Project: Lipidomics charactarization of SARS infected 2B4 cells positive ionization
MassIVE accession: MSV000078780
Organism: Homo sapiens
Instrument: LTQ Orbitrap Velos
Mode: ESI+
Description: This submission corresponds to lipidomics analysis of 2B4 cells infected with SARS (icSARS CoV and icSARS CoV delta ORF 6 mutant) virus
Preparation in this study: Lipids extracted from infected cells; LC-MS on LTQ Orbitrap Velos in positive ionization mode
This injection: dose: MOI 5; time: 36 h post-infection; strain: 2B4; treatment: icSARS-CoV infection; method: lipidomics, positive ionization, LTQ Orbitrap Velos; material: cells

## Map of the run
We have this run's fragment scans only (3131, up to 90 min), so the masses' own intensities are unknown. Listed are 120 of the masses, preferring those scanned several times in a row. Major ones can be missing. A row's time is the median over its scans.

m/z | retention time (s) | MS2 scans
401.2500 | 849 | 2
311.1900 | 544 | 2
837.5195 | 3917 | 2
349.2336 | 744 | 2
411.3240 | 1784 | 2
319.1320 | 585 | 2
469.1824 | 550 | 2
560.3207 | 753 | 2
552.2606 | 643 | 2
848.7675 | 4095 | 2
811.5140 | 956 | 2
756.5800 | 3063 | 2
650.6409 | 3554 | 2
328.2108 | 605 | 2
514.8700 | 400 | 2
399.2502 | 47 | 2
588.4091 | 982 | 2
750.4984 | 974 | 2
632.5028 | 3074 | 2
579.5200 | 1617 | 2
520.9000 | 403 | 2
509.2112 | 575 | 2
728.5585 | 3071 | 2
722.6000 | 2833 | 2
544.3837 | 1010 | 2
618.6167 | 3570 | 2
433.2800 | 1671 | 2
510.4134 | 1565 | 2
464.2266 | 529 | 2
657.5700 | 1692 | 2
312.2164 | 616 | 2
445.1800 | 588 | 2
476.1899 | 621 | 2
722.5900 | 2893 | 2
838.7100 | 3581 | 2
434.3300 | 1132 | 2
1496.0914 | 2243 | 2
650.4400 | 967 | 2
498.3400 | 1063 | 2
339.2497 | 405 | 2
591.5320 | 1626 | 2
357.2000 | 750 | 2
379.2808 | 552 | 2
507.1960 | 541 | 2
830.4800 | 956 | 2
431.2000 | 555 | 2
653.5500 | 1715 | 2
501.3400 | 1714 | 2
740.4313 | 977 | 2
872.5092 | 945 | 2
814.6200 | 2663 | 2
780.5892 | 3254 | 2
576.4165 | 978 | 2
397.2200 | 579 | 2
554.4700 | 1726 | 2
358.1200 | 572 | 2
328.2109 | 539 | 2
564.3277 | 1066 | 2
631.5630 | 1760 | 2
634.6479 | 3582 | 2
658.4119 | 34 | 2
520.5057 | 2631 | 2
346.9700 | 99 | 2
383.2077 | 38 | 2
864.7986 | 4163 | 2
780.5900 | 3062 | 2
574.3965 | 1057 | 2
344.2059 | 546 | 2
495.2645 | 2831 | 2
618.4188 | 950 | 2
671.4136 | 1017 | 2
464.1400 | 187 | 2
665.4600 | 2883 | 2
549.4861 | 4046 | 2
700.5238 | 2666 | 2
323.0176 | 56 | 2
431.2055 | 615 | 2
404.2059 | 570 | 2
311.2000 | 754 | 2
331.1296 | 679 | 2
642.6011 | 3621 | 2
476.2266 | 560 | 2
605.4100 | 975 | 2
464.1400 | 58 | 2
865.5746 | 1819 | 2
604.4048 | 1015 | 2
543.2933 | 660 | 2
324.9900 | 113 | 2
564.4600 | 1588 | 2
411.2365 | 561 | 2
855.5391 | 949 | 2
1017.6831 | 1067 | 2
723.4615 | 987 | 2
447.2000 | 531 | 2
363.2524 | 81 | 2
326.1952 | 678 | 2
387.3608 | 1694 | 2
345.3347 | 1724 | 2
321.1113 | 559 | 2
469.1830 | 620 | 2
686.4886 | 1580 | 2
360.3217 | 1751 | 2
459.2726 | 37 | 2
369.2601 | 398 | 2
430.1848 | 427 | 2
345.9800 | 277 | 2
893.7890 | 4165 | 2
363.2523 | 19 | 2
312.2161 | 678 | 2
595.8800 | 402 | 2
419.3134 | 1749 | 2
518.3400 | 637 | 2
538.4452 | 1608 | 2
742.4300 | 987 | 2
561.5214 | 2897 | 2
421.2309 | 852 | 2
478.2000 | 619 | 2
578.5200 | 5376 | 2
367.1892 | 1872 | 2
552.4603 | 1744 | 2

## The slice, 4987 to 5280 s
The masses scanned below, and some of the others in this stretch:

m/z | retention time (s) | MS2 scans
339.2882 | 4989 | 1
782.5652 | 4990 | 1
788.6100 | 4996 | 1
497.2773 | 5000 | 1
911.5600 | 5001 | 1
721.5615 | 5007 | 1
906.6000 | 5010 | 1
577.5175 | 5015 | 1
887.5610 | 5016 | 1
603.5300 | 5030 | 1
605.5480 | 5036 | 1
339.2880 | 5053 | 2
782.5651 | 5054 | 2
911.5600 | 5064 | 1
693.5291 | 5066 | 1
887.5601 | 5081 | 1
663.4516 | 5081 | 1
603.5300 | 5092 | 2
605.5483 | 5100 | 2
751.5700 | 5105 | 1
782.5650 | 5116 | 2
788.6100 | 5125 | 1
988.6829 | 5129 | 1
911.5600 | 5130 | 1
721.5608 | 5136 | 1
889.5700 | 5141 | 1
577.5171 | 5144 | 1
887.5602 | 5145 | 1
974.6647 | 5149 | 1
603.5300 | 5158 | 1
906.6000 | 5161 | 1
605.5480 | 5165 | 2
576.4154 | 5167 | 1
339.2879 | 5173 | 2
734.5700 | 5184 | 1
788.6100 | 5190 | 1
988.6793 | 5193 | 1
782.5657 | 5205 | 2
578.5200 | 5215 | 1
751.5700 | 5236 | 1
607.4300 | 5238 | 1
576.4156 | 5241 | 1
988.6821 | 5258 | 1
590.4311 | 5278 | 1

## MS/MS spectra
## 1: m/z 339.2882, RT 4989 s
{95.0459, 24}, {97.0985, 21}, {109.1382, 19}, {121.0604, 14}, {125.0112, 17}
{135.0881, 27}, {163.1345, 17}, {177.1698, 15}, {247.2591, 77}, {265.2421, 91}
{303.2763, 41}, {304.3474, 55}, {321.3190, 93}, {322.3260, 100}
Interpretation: Ion formula C21H39O3+; adduct and structure open. A better scan would help confirm this. Much of the strong signal is not assigned to this ion.

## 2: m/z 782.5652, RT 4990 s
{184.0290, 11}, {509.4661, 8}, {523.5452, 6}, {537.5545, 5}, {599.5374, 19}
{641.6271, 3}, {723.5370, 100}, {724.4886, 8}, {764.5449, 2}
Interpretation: Ion formula probably C44H81NO8P+. A better scan would help confirm this.

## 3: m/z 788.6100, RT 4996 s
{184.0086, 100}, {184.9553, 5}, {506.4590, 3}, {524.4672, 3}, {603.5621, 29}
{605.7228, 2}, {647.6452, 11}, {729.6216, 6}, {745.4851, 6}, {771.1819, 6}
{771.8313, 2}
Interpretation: Ion formula probably C44H87NO8P+. A better scan would help confirm this.

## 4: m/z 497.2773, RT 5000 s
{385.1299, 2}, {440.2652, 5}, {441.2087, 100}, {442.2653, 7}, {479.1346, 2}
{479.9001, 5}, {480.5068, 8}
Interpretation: Ion formula C28H43NaO4P+; adduct and structure open. Another ion of the same compound would help confirm this. Much of the strong signal is not assigned to this ion.

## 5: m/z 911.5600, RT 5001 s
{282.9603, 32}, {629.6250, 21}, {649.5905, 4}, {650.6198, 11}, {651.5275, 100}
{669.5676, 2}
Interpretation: Ion formula C47H85NaO13P+; adduct and structure open. A better scan would help confirm this.

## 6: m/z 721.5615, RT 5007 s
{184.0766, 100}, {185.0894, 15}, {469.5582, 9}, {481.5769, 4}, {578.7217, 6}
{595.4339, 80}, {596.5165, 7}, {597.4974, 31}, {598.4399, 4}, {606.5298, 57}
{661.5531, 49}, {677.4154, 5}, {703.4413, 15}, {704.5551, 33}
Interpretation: Ion formula probably C42H78N2O5P+. A better scan would help confirm this.

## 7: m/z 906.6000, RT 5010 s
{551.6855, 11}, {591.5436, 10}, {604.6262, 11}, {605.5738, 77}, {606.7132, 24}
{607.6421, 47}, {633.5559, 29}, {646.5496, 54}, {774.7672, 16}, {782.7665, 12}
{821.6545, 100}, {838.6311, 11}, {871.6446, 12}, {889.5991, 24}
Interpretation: Ion formula probably C47H89NO13P+. Another ion of the same compound would help confirm this.

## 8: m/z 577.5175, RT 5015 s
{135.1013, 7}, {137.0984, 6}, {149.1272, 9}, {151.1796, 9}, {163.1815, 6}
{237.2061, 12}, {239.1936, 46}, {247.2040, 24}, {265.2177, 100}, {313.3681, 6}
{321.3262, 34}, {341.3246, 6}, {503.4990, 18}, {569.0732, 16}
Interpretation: Ion formula probably C37H69O4+. A better scan would help confirm this.

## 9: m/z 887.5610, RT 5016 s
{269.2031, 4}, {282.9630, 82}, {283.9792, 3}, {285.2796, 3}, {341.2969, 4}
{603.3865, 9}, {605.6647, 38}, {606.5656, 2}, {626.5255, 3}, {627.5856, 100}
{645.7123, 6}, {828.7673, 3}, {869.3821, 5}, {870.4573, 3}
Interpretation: A weak lead: PI 38:4, C47H83O13P, [M+H]+. A better scan would help confirm this.

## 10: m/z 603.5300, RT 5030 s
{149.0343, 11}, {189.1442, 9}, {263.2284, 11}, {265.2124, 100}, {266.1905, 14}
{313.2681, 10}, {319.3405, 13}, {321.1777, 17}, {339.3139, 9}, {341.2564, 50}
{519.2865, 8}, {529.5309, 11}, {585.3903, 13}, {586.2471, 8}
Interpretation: Ion formula probably C39H71O4+. A better scan would help confirm this. Much of the strong signal is not assigned to this ion.

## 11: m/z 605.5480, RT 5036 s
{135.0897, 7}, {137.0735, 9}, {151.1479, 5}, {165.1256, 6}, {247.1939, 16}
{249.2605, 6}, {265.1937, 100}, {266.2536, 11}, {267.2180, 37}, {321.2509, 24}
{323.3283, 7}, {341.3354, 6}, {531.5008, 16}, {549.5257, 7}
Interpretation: Ion formula C39H73O4+; adduct and structure open. A better scan would help confirm this.

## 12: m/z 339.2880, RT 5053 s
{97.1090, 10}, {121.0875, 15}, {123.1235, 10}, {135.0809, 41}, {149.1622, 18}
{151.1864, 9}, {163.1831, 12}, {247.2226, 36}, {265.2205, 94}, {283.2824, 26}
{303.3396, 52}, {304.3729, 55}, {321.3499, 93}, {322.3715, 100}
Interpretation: Ion formula C21H39O3+; adduct and structure open. A better scan would help confirm this. Much of the strong signal is not assigned to this ion.

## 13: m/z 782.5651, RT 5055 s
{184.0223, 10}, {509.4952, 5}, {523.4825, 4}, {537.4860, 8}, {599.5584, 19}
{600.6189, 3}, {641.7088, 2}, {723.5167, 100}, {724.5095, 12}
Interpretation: A weak lead: PC 36:4, C44H80NO8P, [M+H]+. A better scan would help confirm this.
Peak formulas, by exact mass:
  m/z 723.5167 C41H74NO7P+•
  m/z 599.5584 C37H75O5+ (C7H6NO3P lost)
  m/z 537.4860 C34H65O4+

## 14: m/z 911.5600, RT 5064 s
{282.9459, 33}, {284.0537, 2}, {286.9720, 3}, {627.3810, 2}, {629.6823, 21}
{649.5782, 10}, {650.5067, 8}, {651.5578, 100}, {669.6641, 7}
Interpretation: A weak lead: PI 38:3, C47H85O13P, [M+Na]+. A better scan would help confirm this.
Peak formulas, by exact mass:
  m/z 282.9459 C4H5NaO11P+

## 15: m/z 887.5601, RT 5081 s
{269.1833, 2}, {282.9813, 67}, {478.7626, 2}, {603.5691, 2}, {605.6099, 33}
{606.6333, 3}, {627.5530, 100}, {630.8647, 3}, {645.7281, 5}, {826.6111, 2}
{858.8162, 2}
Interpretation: Ion formula probably C47H84O13P+. A better scan would help confirm this.

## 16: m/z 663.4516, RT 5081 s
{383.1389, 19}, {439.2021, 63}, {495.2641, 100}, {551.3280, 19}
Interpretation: [M+H]+ of C42H63O4P; probably Tris(2,4-di-tert-butylphenyl)phosphate, CC(C)(C)c1ccc(OP(=O)(Oc2ccc(C(C)(C)C)cc2C(C)(C)C)Oc2ccc(C(C)(C)C)cc2C(C)(C)C)c(C(C)(C)C)c1 or a near isomer.
Possible structures for C42H63O4P [M+H]+ (probability):
  Tris(2,4-di-tert-butylphenyl)phosphate, CC(C)(C)c1ccc(OP(=O)(Oc2ccc(C(C)(C)C)cc2C(C)(C)C)Oc2ccc(C(C)(C)C)cc2C(C)(C)C)c(C(C)(C)C)c1: 43%
  tris(3,5-ditert-butylphenyl) phosphate, CC(C)(C)c1cc(OP(=O)(Oc2cc(C(C)(C)C)cc(C(C)(C)C)c2)Oc2cc(C(C)(C)C)cc(C(C)(C)C)c2)cc(C(C)(C)C)c1: 3%
  other: 54%
Peak formulas, by exact mass:
  m/z 551.3280 C34H48O4P+ (C8H16 lost)
  m/z 495.2641 C30H40O4P+ (C12H24 lost)
  m/z 439.2021 C26H32O4P+
  m/z 383.1389 C22H24O4P+

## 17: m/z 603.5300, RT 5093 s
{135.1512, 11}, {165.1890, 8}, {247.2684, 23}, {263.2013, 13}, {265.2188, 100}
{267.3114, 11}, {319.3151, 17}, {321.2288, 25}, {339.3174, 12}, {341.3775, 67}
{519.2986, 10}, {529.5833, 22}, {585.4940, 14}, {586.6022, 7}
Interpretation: Ion formula probably C39H71O4+. A better scan would help confirm this.

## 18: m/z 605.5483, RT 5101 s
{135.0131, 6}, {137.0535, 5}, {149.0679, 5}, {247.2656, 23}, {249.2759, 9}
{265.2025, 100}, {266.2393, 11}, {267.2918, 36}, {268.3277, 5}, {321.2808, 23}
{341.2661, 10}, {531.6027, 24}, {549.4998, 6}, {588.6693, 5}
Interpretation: Ion formula C39H73O4+; adduct and structure open. A better scan would help confirm this.

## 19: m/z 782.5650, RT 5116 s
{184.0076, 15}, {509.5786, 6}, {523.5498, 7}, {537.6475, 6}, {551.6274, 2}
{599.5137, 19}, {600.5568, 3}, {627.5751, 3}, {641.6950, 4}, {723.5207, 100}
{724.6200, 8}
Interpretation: Ion formula probably C44H81NO8P+.
Peak formulas, by exact mass:
  m/z 723.5207 C41H74NO7P+•
  m/z 599.5137 C36H72O4P+ (C8H9NO4 lost)

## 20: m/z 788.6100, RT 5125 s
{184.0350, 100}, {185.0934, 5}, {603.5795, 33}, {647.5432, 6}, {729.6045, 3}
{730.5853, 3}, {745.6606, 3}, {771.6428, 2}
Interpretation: Ion formula probably C44H87NO8P+. A better scan would help confirm this.

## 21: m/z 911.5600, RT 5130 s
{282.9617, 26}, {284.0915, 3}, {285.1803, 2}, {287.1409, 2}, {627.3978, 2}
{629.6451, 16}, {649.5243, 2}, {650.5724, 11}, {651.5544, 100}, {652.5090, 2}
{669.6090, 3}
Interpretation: A weak lead: PI 40:6, C49H83O13P, [M+H]+. A better scan would help confirm this.
Peak formulas, by exact mass:
  m/z 651.5544 C40H75O6+

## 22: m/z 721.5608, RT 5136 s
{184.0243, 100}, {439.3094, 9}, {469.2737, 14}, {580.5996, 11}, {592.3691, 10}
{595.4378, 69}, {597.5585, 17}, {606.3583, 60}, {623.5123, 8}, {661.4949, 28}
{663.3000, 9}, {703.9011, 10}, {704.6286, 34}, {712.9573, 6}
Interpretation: Ion formula probably C42H78N2O5P+. A better scan would help confirm this.

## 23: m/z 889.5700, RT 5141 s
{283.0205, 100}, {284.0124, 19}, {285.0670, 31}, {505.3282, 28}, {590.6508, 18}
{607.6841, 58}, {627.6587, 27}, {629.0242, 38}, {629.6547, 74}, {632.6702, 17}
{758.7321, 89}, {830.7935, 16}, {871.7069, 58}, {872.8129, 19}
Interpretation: Ion formula probably C47H84O13P+. The selected precursor is its M+2 isotope peak.

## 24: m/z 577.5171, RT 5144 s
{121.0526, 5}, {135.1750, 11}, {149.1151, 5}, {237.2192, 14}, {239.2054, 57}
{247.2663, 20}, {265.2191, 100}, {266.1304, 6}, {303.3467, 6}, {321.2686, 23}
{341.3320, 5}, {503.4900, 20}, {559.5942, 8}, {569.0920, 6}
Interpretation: Ion formula probably C37H69O4+. A better scan would help confirm this. Much of the strong signal is not assigned to this ion.

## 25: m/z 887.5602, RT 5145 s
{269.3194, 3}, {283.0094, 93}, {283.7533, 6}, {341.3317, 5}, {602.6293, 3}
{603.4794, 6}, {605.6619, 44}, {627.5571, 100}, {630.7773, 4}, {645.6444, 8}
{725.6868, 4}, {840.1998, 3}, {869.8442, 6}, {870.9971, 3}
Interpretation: Ion formula probably C52H80NaO10+.

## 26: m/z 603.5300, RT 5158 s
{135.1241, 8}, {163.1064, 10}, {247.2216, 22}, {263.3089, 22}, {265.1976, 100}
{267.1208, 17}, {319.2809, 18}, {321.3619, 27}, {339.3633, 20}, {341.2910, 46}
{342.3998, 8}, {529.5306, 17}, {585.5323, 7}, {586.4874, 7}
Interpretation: Ion formula probably C39H71O4+. A better scan would help confirm this.

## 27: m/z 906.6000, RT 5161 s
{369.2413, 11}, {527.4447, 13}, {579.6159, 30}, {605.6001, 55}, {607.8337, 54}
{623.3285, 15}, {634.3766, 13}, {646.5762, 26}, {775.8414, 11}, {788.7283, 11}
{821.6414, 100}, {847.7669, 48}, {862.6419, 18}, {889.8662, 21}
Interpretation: Ion formula probably C47H87NO13P+. The selected precursor is its M+2 isotope peak.

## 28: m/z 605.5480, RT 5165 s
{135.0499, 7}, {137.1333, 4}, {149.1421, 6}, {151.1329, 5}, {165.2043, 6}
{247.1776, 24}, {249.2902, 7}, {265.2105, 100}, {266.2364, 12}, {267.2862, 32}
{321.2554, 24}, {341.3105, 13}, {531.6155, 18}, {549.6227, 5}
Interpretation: Ion formula probably C39H73O4+. A better scan would help confirm this.

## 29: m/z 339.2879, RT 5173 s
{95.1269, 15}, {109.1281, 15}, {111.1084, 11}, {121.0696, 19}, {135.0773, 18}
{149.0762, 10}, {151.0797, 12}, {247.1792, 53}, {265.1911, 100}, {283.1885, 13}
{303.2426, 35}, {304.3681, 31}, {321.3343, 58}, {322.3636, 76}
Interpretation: Ion formula C21H39O3+; adduct and structure open. A better scan would help confirm this. Much of the strong signal is not assigned to this ion.

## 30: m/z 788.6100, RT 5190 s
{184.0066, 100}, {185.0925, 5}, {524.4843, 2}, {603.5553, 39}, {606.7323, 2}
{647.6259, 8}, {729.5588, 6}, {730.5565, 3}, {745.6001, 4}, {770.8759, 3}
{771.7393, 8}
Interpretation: Ion formula probably C44H87NO8P+. A better scan would help confirm this.
Peak formulas, by exact mass:
  m/z 185.0925 C6H18O4P+

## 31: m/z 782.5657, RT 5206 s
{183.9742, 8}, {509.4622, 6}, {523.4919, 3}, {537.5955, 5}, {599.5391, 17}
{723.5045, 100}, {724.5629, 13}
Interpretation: Ion formula probably C42H82NNaO8P+. A better scan would help confirm this. Much of the strong signal is not assigned to this ion.

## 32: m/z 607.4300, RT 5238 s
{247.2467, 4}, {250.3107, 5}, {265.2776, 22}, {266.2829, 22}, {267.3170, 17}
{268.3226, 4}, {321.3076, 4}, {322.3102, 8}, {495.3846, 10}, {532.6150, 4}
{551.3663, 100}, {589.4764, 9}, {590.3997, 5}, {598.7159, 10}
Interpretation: Tentative formulas, best first: C34H59N2O7+ 0.40. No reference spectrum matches.

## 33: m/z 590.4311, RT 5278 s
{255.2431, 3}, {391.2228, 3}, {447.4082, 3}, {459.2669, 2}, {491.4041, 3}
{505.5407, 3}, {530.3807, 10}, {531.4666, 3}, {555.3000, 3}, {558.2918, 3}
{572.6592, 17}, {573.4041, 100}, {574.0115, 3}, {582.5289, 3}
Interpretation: Mass differences fit NH3 to 573.4041. Tentative formulas, best first: C37H56N3O3+ 0.37. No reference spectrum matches.

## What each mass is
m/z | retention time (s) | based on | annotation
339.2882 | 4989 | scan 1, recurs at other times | probably C21H39O3+ (the spectrum may be mixed) (perhaps background, or a peak's tail)
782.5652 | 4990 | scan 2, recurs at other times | tentatively C44H81NO8P+ (perhaps background, or a peak's tail)
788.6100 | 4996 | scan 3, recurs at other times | tentatively C44H87NO8P+ (perhaps background, or a peak's tail)
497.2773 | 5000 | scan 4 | probably C28H43NaO4P+ (the spectrum may be mixed)
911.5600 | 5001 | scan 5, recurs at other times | probably C47H85NaO13P+ (perhaps background, or a peak's tail)
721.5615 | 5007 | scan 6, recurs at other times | tentatively C42H78N2O5P+ (perhaps background, or a peak's tail)
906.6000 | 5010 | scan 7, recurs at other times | tentatively C47H89NO13P+ (perhaps background, or a peak's tail)
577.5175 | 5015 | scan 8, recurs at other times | tentatively C37H69O4+ (perhaps background, or a peak's tail)
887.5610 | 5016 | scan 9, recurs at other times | tentatively PI 38:4, C47H83O13P [M+H]+ (perhaps background, or a peak's tail)
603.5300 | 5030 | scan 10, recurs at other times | tentatively C39H71O4+ (the spectrum may be mixed) (perhaps background, or a peak's tail)
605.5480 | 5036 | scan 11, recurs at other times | probably C39H73O4+ (perhaps background, or a peak's tail)
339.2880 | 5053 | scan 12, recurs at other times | probably C21H39O3+ (the spectrum may be mixed) (perhaps background, or a peak's tail)
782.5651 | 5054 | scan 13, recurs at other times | tentatively PC 36:4, C44H80NO8P [M+H]+ (perhaps background, or a peak's tail)
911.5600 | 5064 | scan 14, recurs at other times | tentatively PI 38:3, C47H85O13P [M+Na]+ (perhaps background, or a peak's tail)
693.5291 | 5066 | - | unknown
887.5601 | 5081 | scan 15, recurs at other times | tentatively C47H84O13P+ (perhaps background, or a peak's tail)
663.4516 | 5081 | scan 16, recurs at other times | likely Tris(2,4-di-tert-butylphenyl)phosphate or an isomer, C42H63O4P [M+H]+, usually a lab contaminant (perhaps background, or a peak's tail)
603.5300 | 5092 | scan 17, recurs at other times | tentatively C39H71O4+ (perhaps background, or a peak's tail)
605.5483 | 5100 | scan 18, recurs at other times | probably C39H73O4+ (perhaps background, or a peak's tail)
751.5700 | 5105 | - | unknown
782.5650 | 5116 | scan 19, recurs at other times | tentatively C44H81NO8P+ (perhaps background, or a peak's tail)
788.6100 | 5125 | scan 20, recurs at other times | tentatively C44H87NO8P+ (perhaps background, or a peak's tail)
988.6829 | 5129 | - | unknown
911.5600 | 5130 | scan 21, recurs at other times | tentatively PI 40:6, C49H83O13P [M+H]+ (perhaps background, or a peak's tail)
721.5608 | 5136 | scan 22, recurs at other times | tentatively C42H78N2O5P+ (perhaps background, or a peak's tail)
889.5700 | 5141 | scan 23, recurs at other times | perhaps an isotope peak of C47H84O13P+ (perhaps background, or a peak's tail)
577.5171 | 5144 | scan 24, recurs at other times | tentatively C37H69O4+ (the spectrum may be mixed) (perhaps background, or a peak's tail)
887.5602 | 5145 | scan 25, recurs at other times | tentatively C52H80NaO10+ (perhaps background, or a peak's tail)
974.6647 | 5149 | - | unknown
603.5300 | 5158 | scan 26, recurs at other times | tentatively C39H71O4+ (perhaps background, or a peak's tail)
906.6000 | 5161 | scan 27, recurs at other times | perhaps an isotope peak of C47H87NO13P+ (perhaps background, or a peak's tail)
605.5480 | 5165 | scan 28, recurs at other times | tentatively C39H73O4+ (perhaps background, or a peak's tail)
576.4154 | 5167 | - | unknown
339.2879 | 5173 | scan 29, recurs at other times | probably C21H39O3+ (the spectrum may be mixed) (perhaps background, or a peak's tail)
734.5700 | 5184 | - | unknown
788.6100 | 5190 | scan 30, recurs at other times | tentatively C44H87NO8P+ (perhaps background, or a peak's tail)
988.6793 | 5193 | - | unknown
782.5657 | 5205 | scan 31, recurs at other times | tentatively C42H82NNaO8P+ (the spectrum may be mixed) (perhaps background, or a peak's tail)
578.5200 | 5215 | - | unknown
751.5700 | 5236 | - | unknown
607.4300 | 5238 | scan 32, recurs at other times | unknown (perhaps background, or a peak's tail)
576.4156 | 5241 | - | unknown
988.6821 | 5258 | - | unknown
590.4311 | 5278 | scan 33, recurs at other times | unknown (perhaps background, or a peak's tail)